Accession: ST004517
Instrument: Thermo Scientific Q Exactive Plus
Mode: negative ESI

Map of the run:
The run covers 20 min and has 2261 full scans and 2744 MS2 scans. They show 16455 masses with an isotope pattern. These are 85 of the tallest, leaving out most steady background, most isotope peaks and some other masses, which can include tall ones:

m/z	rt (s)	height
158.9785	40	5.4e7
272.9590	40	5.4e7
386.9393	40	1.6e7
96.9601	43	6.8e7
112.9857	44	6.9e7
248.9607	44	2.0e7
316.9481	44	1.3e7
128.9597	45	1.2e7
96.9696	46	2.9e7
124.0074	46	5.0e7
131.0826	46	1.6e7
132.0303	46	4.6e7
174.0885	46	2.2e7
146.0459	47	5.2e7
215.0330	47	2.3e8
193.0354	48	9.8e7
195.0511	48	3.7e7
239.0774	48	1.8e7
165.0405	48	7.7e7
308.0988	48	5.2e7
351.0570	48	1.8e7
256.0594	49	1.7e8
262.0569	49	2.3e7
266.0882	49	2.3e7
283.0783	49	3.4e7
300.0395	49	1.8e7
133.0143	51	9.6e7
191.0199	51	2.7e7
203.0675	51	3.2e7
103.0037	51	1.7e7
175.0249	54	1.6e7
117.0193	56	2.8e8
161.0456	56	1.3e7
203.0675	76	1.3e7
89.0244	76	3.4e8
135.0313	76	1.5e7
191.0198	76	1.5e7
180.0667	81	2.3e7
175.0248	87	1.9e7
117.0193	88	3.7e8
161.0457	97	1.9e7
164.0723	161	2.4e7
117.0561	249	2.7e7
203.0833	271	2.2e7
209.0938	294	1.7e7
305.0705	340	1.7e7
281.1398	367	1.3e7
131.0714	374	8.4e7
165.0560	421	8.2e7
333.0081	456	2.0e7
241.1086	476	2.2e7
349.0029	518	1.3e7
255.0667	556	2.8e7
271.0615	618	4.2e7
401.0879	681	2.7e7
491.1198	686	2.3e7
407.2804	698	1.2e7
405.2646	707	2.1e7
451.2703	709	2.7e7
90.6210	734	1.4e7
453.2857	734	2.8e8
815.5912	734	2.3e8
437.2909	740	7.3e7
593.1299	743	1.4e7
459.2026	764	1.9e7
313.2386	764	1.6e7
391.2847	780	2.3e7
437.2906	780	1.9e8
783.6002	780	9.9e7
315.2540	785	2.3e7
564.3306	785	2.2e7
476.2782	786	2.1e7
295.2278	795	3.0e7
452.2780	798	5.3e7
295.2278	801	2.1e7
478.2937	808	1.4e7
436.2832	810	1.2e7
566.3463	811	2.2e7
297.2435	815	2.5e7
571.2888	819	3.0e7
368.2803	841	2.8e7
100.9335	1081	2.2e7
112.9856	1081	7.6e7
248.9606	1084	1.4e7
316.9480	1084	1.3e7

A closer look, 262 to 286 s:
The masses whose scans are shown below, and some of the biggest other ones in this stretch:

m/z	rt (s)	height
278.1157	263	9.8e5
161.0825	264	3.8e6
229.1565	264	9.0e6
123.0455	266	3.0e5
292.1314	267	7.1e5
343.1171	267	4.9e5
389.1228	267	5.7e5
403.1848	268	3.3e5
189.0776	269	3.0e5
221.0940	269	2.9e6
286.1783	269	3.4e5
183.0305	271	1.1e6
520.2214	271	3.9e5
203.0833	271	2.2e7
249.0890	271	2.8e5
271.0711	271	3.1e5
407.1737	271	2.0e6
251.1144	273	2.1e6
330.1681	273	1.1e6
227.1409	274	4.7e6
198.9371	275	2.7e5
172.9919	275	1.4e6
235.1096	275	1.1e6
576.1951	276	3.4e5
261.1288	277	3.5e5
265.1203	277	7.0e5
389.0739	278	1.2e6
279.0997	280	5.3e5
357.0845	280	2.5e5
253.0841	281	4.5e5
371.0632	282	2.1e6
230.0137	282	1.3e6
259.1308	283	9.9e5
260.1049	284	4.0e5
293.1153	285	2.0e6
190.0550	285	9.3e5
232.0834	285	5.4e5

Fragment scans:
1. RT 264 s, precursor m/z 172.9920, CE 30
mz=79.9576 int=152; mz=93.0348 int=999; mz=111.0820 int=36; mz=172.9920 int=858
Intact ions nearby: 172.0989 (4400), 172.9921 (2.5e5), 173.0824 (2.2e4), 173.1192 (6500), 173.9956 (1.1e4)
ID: [M-H]- of C6H6O4S: Phenylsulfate, O=S(=O)(O)Oc1ccccc1. Class: Organic sulfuric acids and derivatives.
Peak assignments:
  172.9920 precursor
  93.0348 C6H5O- (piece *Oc1ccccc1)
Structure candidates for C6H6O4S [M-H]-, most likely first:
  Phenylsulfate, O=S(=O)(O)Oc1ccccc1 (0.94)
  not listed (0.06)

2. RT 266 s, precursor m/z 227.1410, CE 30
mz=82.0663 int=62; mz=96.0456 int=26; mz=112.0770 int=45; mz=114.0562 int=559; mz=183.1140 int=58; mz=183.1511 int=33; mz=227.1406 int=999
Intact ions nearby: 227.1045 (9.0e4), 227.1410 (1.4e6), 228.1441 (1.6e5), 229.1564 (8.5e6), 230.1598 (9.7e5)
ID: [M-H]- of C11H20N2O3; probably Leucylproline, CC(C)CC(N)C(=O)N1CCCC1C(=O)O or a near isomer.
Peak assignments:
  227.1406 precursor
  183.1511 C10H19N2O- (loss of CO2)
  183.1140 C9H15N2O2- (loss of C2H4O)
  114.0562 C5H8NO2- (loss of C6H11NO)
  112.0770 C6H10NO- (loss of C5H9NO2)
  96.0456 C5H6NO- (loss of C6H13NO2)
  82.0663 C5H8N- (loss of C6H11NO3)

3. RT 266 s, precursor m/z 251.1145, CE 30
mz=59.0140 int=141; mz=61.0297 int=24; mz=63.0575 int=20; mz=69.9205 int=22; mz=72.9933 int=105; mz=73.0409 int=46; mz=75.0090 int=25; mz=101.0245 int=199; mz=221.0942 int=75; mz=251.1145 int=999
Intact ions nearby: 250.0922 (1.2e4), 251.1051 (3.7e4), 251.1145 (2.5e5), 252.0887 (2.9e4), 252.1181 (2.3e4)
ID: Ion formula probably C10H19O7-.
Peak assignments:
  251.1145 precursor
  101.0245 C4H5O3- (loss of C6H14O4)
  75.0090 C2H3O3- (loss of C8H16O4)
  72.9933 C2HO3- (loss of C8H18O4)
  61.0297 C2H5O2- (loss of C8H14O5)
  59.0140 C2H3O2- (loss of C8H16O5)

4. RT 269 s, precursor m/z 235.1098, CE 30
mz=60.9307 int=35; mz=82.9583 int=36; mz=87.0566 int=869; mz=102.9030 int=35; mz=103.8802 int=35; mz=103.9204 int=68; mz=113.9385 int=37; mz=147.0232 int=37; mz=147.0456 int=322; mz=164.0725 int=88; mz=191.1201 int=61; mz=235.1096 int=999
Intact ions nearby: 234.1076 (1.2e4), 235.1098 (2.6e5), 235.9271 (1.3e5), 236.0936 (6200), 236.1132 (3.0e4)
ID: Ion formula C12H15N2O3-; adduct and structure open. Class: Carboxylic acids and derivatives.
Peak assignments:
  235.1096 precursor
  191.1201 C11H15N2O- (loss of CO2)
  164.0725 C9H10NO2- (loss of C3H5NO)
  147.0456 C9H7O2- (loss of C3H8N2O)
  87.0566 C3H7N2O- (loss of C9H8O2)

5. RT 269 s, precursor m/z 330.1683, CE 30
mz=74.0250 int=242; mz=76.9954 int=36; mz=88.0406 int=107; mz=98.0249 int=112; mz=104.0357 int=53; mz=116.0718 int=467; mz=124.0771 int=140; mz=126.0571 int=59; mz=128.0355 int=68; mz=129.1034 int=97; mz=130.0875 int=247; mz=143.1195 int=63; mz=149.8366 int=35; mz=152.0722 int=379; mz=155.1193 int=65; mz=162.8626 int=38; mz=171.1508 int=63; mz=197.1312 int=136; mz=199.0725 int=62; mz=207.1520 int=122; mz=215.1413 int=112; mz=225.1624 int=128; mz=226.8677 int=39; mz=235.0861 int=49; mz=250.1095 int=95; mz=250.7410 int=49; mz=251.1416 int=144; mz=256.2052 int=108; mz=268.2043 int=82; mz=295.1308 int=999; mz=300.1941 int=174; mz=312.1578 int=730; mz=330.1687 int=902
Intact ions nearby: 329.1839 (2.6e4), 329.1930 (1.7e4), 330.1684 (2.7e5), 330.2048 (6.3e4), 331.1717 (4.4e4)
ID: Ion formula C14H24N3O6-; adduct and structure open.
Peak assignments:
  330.1687 precursor
  312.1578 C14H22N3O5- (loss of H2O)
  295.1308 C14H19N2O5- (loss of H2O + NH3)
  250.1095 C13H16NO4-
  215.1413 C10H19N2O3- (loss of C4H5NO3)
  199.0725 C8H11N2O4- (loss of C6H13NO2)
  171.1508 C9H19N2O- (loss of C5H5NO5)
  155.1193 C8H15N2O- (loss of C6H9NO5)
  152.0722 C8H10NO2- (loss of C6H14N2O4)
  143.1195 C7H15N2O- (loss of C7H9NO5)
  130.0875 C6H12NO2-
  129.1034 C6H13N2O-
  128.0355 C5H6NO3-
  124.0771 C7H10NO-
  116.0718 C5H10NO2-
  104.0357 C3H6NO3-
  98.0249 C4H4NO2-
  88.0406 C3H6NO2-
  74.0250 C2H4NO2-

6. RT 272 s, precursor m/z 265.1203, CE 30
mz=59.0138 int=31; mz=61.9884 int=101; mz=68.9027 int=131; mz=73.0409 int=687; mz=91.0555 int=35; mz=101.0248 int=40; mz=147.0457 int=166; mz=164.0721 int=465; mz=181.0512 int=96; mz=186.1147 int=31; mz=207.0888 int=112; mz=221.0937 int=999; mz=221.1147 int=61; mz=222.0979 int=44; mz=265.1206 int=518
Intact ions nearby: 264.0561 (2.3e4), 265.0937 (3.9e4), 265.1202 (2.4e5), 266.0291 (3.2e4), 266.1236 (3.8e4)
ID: Ion formula C13H17N2O4-; adduct and structure open. Class: Carboxylic acids and derivatives.
Peak assignments:
  265.1206 precursor
  221.0937 C11H13N2O3- (loss of C2H4O)
  181.0512 C9H9O4- (loss of C4H8N2)
  164.0721 C9H10NO2- (loss of C4H7NO2)
  147.0457 C9H7O2- (loss of C4H10N2O2)
  101.0248 C4H5O3- (loss of C9H12N2O)
  73.0409 C2H5N2O- (loss of C11H12O3)

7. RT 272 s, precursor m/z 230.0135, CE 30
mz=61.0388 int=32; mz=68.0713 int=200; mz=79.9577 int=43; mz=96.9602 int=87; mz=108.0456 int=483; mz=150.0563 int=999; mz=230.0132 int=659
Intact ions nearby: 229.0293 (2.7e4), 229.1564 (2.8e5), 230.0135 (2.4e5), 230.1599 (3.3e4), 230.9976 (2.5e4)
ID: Ion C8H8NO5S-, likely [M-H]- of C8H9NO5S; structure open.
Peak assignments:
  230.0132 precursor
  150.0563 C8H8NO2- (loss of SO3)
  108.0456 C6H6NO- (loss of C2H2O4S)
  96.9602 HO4S- (loss of C8H7NO)
Structure candidates for C8H9NO5S [M-H]-, most likely first:
  (3-acetamidophenyl) hydrogen sulfate, CC(=O)Nc1cccc(OS(=O)(=O)O)c1 (0.10)
  Captan SO3, O=C1N=C(OS(=O)(=O)O)C2CC=CCC12 (0.06)
  NC(=O)Cc1cccc(OS(=O)(=O)O)c1 (in silico) (0.05)
  not listed (0.79)

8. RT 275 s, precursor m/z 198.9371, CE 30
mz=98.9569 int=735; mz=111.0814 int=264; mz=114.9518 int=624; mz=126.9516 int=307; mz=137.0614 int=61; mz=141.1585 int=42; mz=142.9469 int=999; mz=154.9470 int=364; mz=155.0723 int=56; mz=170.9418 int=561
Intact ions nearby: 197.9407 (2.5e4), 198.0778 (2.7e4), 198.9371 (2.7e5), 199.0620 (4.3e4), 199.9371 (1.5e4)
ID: Reads as inorganic or metal-containing ion.

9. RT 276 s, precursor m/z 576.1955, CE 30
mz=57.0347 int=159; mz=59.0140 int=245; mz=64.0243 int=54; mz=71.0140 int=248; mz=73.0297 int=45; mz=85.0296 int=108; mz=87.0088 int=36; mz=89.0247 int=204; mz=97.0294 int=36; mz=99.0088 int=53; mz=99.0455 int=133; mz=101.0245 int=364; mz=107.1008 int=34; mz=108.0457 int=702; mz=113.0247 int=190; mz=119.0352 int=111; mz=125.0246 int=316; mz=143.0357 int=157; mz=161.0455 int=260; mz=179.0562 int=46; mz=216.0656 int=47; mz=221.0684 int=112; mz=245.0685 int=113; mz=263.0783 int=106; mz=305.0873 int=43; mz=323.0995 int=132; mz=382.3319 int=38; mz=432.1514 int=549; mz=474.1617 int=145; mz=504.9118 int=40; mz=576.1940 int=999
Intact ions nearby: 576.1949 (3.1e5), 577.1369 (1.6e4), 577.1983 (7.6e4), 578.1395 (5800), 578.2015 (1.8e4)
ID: Formula candidates: C24H34NO15- 0.67. Top candidate: [M-H]- of C24H35NO15. Under C24H34NO15-: assigned ions: 474.1617 C20H28NO12-, 432.1514 C18H26NO11-, 323.0995 C12H19O10-, 305.0873 C12H17O9-, 263.0783 C10H15O8-, 216.0656 C12H10NO3-, 179.0562 C6H11O6-, 161.0455 C6H9O5-, 143.0357 C6H7O4-, 125.0246 C6H5O3-, 119.0352 C4H7O4-, 113.0247 C5H5O3-, 108.0457 C6H6NO-, 101.0245 C4H5O3-, 99.0455 C5H7O2-, 99.0088 C4H3O3-, 97.0294 C5H5O2-, 89.0247 C3H5O3-, 87.0088 C3H3O3-, 85.0296 C4H5O2-, 73.0297 C3H5O2-, 71.0140 C3H3O2-, 59.0140 C2H3O2-, 57.0347 C3H5O-.

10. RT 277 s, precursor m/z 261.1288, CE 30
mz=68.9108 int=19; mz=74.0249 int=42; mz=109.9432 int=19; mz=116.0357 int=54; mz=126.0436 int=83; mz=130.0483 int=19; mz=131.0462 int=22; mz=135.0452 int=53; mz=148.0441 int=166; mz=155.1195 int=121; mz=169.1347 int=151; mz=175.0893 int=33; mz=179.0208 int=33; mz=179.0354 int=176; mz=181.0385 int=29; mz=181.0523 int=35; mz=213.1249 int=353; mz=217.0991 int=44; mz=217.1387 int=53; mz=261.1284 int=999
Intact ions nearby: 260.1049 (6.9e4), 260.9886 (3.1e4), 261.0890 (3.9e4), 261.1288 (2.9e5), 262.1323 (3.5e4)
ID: Ion formula probably C11H19N2O5-. What was isolated is the M+2 isotope of that ion.

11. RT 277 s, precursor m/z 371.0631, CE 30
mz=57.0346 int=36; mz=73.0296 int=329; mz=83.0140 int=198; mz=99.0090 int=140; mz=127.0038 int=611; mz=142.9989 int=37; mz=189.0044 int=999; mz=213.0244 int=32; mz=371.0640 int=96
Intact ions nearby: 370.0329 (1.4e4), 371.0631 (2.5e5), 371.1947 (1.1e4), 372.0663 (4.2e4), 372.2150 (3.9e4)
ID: Ion formula probably C15H15O11-.
Peak assignments:
  371.0640 precursor
  189.0044 C6H5O7- (loss of C9H10O4)
  127.0038 C5H3O4-
  99.0090 C4H3O3-
  83.0140 C4H3O2-
  73.0296 C3H5O2-

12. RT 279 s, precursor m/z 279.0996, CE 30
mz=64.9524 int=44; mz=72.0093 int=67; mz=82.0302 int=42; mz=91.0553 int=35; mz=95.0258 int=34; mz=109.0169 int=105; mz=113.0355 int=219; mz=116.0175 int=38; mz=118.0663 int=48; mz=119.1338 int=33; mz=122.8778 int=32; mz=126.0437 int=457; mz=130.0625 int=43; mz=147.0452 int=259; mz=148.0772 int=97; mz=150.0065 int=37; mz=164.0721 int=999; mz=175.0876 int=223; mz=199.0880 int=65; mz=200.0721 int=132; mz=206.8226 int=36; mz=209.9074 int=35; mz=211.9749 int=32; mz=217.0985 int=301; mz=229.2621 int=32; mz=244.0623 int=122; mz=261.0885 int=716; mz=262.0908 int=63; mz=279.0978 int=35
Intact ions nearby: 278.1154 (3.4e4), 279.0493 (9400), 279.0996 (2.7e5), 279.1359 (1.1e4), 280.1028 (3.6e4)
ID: [M-H]- of Asp-Phe (C13H16N2O5); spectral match. NC(CC(=O)O)C(=O)NC(Cc1ccccc1)C(=O)O. Compound class: Carboxylic acids and derivatives.
Peak assignments:
  279.0978 precursor
  261.0885 C13H13N2O4- (loss of H2O)
  244.0623 C13H10NO4- (loss of H2O + NH3)
  217.0985 C12H13N2O2- (loss of CH2O3)
  200.0721 C12H10NO2- (loss of CH5NO3)
  199.0880 C12H11N2O- (loss of CH4O4)
  175.0876 C10H11N2O- (loss of C3H4O4)
  164.0721 C9H10NO2- (piece *NC(Cc1ccccc1)C(=O)O)
  148.0772 C9H10NO- (loss of C4H5NO4)
  147.0452 C9H7O2- (piece *C(Cc1ccccc1)C(=O)O)
  126.0437 C5H6N2O2-•
  118.0663 C8H8N- (loss of C5H7NO5)
  113.0355 C4H5N2O2- (loss of C9H10O3)
  109.0169 C5H3NO2-•
  95.0258 C4H3N2O- (loss of C9H12O4)
  91.0553 C7H7- (piece *Cc1ccccc1)
  82.0302 C4H4NO- (loss of C9H11NO4)
  72.0093 C2H2NO2-

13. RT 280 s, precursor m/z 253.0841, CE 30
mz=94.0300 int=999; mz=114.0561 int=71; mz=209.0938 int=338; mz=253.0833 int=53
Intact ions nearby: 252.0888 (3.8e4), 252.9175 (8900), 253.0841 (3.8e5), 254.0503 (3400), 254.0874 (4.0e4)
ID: Ion C11H13N2O5-, likely [M-H]- of C11H14N2O5; structure open. Class: Carboxylic acids and derivatives.
Peak assignments:
  253.0833 precursor
  209.0938 C10H13N2O3- (loss of CO2)
  114.0561 C5H8NO2- (loss of C6H5NO3)
  94.0300 C5H4NO- (loss of C6H9NO4)

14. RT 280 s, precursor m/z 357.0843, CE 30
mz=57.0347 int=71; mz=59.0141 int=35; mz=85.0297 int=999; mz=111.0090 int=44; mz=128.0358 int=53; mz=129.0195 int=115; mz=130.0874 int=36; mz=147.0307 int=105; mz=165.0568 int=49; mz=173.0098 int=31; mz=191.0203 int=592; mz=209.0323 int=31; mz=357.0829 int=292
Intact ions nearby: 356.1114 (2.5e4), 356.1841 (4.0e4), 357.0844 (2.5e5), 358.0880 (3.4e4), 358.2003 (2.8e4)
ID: Formula candidates: C16H13N4O6- 0.60. Top candidate: [M-H]- of C16H14N4O6. Under C16H13N4O6-: assigned ions: 129.0195 C5H5O4-, 128.0358 C5H6NO3-, 111.0090 C5H3O3-, 85.0297 C4H5O2-, 57.0347 C3H5O-.

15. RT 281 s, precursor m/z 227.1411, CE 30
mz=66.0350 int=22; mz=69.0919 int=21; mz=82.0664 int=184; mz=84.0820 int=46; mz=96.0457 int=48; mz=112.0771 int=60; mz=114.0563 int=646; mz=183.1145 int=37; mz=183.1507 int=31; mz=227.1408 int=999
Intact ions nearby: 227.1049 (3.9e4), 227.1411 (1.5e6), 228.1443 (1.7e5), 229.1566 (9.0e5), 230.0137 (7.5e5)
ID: [M-H]- of C11H20N2O3; probably Leucylproline, CC(C)CC(N)C(=O)N1CCCC1C(=O)O or a near isomer.
Peak assignments:
  227.1408 precursor
  183.1507 C10H19N2O- (loss of CO2)
  183.1145 C9H15N2O2- (loss of C2H4O)
  114.0563 C5H8NO2- (loss of C6H11NO)
  112.0771 C6H10NO- (loss of C5H9NO2)
  96.0457 C5H6NO- (loss of C6H13NO2)
  84.0820 C5H10N- (loss of C6H9NO3)
  82.0664 C5H8N- (loss of C6H11NO3)

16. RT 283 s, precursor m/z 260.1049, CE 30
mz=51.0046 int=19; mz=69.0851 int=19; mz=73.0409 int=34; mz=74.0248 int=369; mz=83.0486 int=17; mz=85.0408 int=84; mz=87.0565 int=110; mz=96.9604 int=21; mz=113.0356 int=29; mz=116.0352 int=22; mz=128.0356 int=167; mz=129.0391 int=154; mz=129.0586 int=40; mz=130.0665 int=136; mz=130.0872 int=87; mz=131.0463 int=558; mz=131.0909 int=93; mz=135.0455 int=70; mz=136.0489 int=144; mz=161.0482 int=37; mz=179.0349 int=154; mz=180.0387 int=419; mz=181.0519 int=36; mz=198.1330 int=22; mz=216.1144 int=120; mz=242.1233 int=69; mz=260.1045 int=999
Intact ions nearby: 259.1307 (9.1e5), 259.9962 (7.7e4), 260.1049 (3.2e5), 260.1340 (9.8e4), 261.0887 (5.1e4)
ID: Tentatively Trp-gly, NC(Cc1c[nH]c2ccccc12)C(=O)NCC(=O)O or a related isomer (C13H15N3O3, [M-H]-).
Peak assignments:
  260.1045 precursor
  216.1144 C12H14N3O- (loss of CO2)
  135.0455 C8H7O2- (loss of C5H7N3O)
  131.0463 C4H7N2O3- (loss of C9H7N)
  130.0665 C9H8N- (loss of C4H6N2O3)
  128.0356 C5H6NO3- (loss of C8H8N2)
  113.0356 C4H5N2O2- (loss of C9H9NO)
  87.0565 C3H7N2O- (loss of C10H7NO2)
  85.0408 C3H5N2O- (loss of C10H9NO2)
  74.0248 C2H4NO2- (loss of C11H10N2O)
  73.0409 C2H5N2O- (loss of C11H9NO2)
Structure candidates for C13H15N3O3 [M-H]-, most likely first:
  Trp-gly, NC(Cc1c[nH]c2ccccc12)C(=O)NCC(=O)O (0.37)
  Glycyl-tryptophan, NCC(=O)NC(Cc1c[nH]c2ccccc12)C(=O)O (0.32)
  not listed (0.31)

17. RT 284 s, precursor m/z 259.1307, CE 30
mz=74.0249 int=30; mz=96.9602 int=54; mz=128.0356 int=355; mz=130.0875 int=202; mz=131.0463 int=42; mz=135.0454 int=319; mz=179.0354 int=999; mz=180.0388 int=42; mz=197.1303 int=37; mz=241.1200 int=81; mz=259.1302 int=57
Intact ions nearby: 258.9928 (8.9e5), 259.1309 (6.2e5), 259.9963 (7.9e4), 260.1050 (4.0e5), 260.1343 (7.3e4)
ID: Ion formula C11H19N2O5-; adduct and structure open. The spectrum may be mixed.

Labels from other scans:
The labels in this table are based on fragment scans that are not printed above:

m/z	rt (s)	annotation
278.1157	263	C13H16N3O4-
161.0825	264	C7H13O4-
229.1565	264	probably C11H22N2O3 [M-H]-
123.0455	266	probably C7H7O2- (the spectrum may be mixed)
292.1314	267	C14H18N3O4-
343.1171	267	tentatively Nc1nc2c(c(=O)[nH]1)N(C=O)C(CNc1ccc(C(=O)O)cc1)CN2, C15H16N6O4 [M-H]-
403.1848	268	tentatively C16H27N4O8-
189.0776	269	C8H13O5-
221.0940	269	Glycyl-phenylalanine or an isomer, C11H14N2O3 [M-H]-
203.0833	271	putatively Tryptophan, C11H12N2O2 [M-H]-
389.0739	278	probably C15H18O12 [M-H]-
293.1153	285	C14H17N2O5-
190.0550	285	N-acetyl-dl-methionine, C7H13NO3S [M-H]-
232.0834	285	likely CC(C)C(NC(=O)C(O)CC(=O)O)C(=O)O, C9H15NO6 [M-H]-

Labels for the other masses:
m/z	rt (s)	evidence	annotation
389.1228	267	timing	probably [M+HCOO]- of the molecule that gives 343.1171 (C15H16N6O4)
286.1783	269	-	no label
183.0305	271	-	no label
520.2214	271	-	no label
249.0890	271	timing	probably [M+HCOO]- of the molecule that gives 203.0833 (putatively Tryptophan)
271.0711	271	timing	probably [M-H+HCOONa]- of the molecule that gives 203.0833 (putatively Tryptophan)
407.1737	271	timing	probably [2M-H]- of the molecule that gives 203.0833 (putatively Tryptophan)
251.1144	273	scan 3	tentatively C10H19O7-
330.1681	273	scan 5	C14H24N3O6-
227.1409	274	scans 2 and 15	likely Leucylproline or an isomer, C11H20N2O3 [M-H]-
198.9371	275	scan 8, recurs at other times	probably an inorganic or metal-containing ion (perhaps background, or a peak's tail)
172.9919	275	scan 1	Phenylsulfate, C6H6O4S [M-H]-
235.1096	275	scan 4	C12H15N2O3-
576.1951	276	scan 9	no label
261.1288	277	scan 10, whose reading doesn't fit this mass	no label
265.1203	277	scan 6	C13H17N2O4-
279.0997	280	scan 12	putatively Asp-Phe, C13H16N2O5 [M-H]-
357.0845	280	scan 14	no label
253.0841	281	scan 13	probably C11H14N2O5 [M-H]-
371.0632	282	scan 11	tentatively C15H15O11-
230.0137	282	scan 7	probably C8H9NO5S [M-H]-
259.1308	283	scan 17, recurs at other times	probably C11H19N2O5- (the spectrum may be mixed) (perhaps background, or a peak's tail)
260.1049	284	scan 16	tentatively Trp-gly or an isomer, C13H15N3O3 [M-H]-

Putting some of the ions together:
- At 267 s, 2 masses probably come from one molecule, tentatively Nc1nc2c(c(=O)[nH]1)N(C=O)C(CNc1ccc(C(=O)O)cc1)CN2 (C15H16N6O4): 343.1171 [M-H]- and 389.1228 [M+HCOO]-.
- At 271 s, 4 masses probably come from one molecule, putatively Tryptophan (C11H12N2O2): 203.0833 [M-H]-, 249.0890 [M+HCOO]-, 271.0711 [M-H+HCOONa]- and 407.1737 [2M-H]-.